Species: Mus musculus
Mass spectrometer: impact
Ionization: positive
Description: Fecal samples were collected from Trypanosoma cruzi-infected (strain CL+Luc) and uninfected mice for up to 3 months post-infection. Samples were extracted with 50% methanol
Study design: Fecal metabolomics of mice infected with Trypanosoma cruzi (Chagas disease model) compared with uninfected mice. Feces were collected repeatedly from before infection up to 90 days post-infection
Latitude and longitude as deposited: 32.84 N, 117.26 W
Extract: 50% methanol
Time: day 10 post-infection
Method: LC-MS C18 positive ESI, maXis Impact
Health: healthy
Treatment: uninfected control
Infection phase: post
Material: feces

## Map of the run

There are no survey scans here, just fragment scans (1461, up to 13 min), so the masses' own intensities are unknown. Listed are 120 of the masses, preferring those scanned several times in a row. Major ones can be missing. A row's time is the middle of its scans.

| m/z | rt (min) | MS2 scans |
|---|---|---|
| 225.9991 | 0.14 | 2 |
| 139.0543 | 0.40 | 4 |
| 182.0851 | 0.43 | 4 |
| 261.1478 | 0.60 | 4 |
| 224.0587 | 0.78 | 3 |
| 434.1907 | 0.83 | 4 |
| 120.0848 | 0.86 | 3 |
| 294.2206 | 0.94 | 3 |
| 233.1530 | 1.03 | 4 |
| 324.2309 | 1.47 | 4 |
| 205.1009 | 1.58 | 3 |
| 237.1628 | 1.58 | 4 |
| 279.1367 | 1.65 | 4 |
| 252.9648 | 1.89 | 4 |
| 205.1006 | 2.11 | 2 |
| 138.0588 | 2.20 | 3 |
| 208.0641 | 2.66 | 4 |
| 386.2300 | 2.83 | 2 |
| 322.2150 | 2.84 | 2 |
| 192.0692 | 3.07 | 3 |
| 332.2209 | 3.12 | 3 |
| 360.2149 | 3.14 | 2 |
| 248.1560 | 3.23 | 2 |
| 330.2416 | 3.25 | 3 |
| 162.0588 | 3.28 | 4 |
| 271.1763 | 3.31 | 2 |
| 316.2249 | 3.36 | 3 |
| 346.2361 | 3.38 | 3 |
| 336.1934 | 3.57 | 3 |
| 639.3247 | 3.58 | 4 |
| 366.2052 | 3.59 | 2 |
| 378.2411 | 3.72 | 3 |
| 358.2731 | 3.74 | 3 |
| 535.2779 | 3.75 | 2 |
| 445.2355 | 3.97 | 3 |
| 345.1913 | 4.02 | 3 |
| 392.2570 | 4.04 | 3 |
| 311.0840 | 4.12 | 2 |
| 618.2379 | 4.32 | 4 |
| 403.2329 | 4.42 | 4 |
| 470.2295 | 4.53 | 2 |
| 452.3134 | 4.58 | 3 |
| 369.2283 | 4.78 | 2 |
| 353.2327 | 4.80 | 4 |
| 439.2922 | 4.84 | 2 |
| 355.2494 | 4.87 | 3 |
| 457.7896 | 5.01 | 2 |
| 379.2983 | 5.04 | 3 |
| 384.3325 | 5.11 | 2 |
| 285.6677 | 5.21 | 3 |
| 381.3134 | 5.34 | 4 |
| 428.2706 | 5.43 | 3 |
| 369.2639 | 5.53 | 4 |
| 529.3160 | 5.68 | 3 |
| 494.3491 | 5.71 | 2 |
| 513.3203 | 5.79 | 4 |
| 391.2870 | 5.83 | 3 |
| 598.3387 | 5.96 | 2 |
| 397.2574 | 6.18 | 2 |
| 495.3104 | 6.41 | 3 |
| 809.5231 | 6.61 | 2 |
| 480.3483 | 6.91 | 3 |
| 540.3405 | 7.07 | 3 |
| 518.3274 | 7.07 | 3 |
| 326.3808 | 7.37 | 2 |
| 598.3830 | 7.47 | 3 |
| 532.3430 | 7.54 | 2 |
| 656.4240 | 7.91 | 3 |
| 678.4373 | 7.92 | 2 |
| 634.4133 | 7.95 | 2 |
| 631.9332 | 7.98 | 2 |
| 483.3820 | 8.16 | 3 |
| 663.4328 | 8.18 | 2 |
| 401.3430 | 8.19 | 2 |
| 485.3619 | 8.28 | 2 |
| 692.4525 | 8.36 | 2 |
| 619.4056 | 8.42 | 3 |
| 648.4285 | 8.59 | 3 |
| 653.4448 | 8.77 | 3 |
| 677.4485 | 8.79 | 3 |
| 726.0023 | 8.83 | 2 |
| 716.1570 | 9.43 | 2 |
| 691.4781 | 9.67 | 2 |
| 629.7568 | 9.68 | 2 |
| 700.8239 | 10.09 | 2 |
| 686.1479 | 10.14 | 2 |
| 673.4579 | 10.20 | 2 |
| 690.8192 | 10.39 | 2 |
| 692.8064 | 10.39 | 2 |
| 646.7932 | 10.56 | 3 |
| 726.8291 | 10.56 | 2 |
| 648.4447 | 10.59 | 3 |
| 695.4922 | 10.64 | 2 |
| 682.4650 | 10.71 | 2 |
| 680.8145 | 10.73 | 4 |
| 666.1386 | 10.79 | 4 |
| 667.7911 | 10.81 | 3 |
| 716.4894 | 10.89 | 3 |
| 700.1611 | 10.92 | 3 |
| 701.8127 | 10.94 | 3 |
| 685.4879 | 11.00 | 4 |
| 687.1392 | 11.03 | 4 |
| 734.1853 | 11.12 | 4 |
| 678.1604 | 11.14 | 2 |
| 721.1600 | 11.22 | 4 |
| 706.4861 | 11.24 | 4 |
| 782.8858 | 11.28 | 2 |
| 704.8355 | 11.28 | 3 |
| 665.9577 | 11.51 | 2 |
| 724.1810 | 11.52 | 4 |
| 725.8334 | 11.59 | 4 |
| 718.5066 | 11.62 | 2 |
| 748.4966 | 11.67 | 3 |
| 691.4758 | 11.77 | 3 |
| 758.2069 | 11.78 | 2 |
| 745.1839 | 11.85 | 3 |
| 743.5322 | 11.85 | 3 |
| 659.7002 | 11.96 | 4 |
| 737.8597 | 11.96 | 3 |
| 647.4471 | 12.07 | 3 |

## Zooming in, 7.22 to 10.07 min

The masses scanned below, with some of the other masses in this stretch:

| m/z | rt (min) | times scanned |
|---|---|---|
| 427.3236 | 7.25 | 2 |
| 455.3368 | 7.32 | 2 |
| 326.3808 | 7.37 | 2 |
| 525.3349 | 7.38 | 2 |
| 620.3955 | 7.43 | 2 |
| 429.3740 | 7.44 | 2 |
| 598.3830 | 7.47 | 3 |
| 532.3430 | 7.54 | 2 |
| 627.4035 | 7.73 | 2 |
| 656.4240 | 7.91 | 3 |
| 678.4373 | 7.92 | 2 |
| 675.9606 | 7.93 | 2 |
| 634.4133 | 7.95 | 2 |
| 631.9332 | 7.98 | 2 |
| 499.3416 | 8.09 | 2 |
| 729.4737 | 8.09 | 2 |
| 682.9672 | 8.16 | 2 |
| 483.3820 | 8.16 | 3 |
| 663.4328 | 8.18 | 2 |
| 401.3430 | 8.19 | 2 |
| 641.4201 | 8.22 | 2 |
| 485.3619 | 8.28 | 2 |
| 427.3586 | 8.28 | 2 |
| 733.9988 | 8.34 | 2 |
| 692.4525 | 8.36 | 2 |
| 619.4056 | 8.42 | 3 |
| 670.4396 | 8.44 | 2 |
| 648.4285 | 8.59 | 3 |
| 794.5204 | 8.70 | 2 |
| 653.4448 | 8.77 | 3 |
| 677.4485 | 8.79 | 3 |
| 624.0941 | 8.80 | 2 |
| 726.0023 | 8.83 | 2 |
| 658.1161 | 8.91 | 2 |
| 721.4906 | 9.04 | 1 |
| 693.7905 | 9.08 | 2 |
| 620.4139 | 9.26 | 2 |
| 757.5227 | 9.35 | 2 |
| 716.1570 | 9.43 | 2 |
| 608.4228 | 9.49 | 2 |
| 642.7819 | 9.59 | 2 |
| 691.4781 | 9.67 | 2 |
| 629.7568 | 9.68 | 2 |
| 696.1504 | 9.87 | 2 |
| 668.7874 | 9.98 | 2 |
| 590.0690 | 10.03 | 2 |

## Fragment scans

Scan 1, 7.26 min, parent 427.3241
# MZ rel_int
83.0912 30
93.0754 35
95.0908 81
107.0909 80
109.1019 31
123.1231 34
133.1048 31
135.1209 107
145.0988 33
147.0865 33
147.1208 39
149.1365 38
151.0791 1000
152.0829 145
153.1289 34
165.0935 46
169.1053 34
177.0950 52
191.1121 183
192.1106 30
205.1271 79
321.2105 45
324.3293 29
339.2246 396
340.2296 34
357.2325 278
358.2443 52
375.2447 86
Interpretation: C28H43O3+; most likely C28H42O3 as [M+H]+. No structure assigned. Some main peaks are unassigned, so the spectrum may be mixed.

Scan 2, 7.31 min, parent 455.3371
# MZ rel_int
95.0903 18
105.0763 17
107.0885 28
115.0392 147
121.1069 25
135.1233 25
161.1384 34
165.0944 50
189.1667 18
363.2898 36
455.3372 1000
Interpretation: Ion formula probably C24H48NaO6+.
Peak assignments: 455.3372: precursor; 189.1667: C14H21+; 115.0392: C5H7O3+

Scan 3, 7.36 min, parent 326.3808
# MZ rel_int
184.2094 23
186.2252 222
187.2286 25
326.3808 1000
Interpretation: Ion formula probably C22H48N+. This scan alone may not settle the call.

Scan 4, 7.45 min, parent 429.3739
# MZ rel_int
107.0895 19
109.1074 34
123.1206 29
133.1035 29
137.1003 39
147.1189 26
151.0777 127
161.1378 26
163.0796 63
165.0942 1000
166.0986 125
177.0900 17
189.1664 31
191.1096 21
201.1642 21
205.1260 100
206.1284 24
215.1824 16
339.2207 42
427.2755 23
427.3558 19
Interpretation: Ion formula probably C29H49O2+. This scan alone may not settle the call. Some main peaks are unassigned, so the spectrum may be mixed.

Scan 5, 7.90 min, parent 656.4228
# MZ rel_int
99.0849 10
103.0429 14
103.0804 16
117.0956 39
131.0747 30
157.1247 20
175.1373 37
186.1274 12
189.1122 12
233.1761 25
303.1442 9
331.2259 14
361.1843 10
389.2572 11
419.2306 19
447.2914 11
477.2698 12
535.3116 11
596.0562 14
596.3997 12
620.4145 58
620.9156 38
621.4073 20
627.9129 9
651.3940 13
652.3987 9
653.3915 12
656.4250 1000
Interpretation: Losses from the precursor: C2H4O2 to 596.3997. No confident formula. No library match.

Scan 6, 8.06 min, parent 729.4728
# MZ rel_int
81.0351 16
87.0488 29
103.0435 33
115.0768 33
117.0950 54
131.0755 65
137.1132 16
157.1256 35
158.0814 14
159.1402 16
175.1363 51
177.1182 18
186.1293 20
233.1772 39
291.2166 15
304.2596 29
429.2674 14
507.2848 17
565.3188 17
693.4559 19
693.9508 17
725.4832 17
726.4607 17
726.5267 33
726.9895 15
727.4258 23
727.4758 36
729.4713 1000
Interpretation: Losses from the precursor: 2 H2O to 693.4559. No confident formula. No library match.

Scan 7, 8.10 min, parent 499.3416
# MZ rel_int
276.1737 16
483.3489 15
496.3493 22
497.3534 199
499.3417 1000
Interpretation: Ion formula probably C29H48NaO5+. This scan alone may not settle the call.

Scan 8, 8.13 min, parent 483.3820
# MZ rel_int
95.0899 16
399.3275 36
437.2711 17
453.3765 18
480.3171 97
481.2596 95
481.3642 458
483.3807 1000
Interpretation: Ion formula probably C30H52NaO3+. This scan alone may not settle the call.

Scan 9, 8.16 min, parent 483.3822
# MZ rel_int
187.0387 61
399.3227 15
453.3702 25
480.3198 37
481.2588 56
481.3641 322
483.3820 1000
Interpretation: Ion formula probably C30H52NaO3+. This scan alone may not settle the call.

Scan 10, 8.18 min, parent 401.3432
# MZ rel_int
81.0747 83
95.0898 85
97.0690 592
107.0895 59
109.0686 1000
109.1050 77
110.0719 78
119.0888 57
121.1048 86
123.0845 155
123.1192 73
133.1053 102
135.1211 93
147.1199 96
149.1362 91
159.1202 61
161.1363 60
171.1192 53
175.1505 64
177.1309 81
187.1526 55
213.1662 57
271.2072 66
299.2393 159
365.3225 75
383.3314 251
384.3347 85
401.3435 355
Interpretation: C27H45O2+; most likely C27H44O2 as [M+H]+. No structure assigned. Some main peaks are unassigned, so the spectrum may be mixed.

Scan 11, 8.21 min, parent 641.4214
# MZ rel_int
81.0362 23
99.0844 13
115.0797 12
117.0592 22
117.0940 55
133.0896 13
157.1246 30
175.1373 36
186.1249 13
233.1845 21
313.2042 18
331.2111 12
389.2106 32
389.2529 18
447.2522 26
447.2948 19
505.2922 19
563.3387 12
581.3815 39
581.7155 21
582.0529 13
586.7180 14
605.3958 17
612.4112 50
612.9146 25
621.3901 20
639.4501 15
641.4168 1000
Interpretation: No confident formula. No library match.

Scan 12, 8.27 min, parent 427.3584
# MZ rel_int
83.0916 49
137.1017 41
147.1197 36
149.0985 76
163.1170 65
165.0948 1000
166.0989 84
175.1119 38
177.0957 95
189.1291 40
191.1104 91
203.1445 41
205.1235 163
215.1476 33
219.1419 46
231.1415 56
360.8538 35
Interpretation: The ion is C29H47O2+. This scan alone may not settle the call. Some main peaks are unassigned, so the spectrum may be mixed.

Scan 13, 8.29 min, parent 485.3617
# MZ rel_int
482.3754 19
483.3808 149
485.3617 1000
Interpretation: The ion is C29H50NaO4+. This ion alone may not settle the call.

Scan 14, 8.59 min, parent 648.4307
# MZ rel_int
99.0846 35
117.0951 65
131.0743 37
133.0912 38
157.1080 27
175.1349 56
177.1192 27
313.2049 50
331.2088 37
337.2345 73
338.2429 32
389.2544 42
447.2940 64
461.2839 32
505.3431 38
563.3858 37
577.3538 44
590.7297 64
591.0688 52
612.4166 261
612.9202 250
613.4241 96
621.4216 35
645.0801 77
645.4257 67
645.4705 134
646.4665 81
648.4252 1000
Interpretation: Losses from the precursor: HCN to 621.4216. No confident formula. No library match.

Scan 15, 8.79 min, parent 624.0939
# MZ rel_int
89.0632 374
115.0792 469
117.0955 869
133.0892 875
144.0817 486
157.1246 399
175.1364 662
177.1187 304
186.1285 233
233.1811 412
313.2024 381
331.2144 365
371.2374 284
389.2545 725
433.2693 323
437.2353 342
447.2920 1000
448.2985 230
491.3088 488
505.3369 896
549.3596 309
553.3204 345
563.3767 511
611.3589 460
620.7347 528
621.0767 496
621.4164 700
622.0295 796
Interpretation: No confident formula. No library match.

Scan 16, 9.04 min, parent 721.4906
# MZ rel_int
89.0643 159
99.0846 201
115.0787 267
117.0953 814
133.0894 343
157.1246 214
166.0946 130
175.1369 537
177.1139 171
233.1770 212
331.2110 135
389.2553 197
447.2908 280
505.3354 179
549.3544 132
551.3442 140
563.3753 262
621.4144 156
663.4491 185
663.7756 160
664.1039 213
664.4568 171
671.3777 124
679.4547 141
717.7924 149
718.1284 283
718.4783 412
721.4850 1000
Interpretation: Ion formula probably C39H70NaO10+. The call may need more than this one scan.

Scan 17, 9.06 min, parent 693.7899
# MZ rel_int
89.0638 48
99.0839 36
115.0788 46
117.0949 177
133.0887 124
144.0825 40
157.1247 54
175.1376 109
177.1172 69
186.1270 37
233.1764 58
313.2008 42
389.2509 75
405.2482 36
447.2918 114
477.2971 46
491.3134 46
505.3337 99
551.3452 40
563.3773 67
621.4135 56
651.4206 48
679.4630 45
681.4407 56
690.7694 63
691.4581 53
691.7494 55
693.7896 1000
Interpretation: No confident formula. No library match.

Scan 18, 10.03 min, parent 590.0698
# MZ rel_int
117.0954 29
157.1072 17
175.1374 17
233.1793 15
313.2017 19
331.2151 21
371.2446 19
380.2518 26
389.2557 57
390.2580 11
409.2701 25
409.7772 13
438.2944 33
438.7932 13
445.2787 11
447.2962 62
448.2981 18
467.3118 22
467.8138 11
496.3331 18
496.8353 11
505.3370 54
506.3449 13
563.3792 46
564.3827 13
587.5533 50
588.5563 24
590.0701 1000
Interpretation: Reads as inorganic or metal-containing ion. This scan alone may not settle the call.

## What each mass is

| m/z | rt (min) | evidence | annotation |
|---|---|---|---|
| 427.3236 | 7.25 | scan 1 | probably C28H42O3 [M+H]+ (the spectrum may be mixed) |
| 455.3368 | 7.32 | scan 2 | tentatively C24H48NaO6+ |
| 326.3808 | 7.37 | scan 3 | tentatively C22H48N+ |
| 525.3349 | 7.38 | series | likely an ethoxylated polymer, one of a series with steps of C2H4O |
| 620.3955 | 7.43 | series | likely an ethoxylated polymer, one of a series with steps of C2H4O |
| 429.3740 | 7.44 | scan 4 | tentatively C29H49O2+ (the spectrum may be mixed) |
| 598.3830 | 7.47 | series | likely an ethoxylated polymer, one of a series with steps of C2H4O |
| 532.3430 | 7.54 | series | likely an ethoxylated polymer, one of a series with steps of C2H4O |
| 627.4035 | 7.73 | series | likely an ethoxylated polymer, one of a series with steps of C2H4O |
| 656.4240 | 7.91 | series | likely an ethoxylated polymer, one of a series with steps of C2H4O |
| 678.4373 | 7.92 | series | likely an ethoxylated polymer, one of a series with steps of C2H4O |
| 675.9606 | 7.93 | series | likely an ethoxylated polymer, one of a series with steps of C2H4O |
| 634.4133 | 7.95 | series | likely an ethoxylated polymer, one of a series with steps of C2H4O |
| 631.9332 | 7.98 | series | likely an ethoxylated polymer, one of a series with steps of C2H4O |
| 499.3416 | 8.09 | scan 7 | tentatively C29H48NaO5+ |
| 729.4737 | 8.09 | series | likely an ethoxylated polymer, one of a series with steps of C2H4O |
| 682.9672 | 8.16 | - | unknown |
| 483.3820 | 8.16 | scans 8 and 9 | tentatively C30H52NaO3+ |
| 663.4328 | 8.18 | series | likely an ethoxylated polymer, one of a series with steps of C2H4O |
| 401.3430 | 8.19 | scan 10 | probably C27H44O2 [M+H]+ (the spectrum may be mixed) |
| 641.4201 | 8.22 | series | likely an ethoxylated polymer, one of a series with steps of C2H4O |
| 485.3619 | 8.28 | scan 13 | probably C29H50NaO4+ |
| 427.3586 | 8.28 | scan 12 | probably C29H47O2+ (the spectrum may be mixed) |
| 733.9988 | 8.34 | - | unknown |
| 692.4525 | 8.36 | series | likely an ethoxylated polymer, one of a series with steps of C2H4O |
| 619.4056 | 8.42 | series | likely an ethoxylated polymer, one of a series with steps of C2H4O |
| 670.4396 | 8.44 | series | likely an ethoxylated polymer, one of a series with steps of C2H4O |
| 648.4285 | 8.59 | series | likely an ethoxylated polymer, one of a series with steps of C2H4O |
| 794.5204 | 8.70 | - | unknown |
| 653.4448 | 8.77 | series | likely an ethoxylated polymer, one of a series with steps of C2H4O |
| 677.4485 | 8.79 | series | likely an ethoxylated polymer, one of a series with steps of C2H4O |
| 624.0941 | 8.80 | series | likely an ethoxylated polymer, one of a series with steps of C2H4O |
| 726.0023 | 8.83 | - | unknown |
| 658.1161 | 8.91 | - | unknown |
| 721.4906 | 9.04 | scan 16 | tentatively C39H70NaO10+ |
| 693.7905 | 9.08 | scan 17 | unknown |
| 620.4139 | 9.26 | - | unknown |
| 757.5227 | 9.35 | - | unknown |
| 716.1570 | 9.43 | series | likely an ethoxylated polymer, one of a series with steps of C2H4O |
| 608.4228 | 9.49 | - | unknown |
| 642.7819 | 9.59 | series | likely an ethoxylated polymer, one of a series with steps of C2H4O |
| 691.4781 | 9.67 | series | likely an ethoxylated polymer, one of a series with steps of C2H4O |
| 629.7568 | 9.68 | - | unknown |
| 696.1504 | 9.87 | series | likely an ethoxylated polymer, one of a series with steps of C2H4O |
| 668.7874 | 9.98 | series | likely an ethoxylated polymer, one of a series with steps of C2H4O |
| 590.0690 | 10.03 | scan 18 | probably an inorganic or metal-containing ion |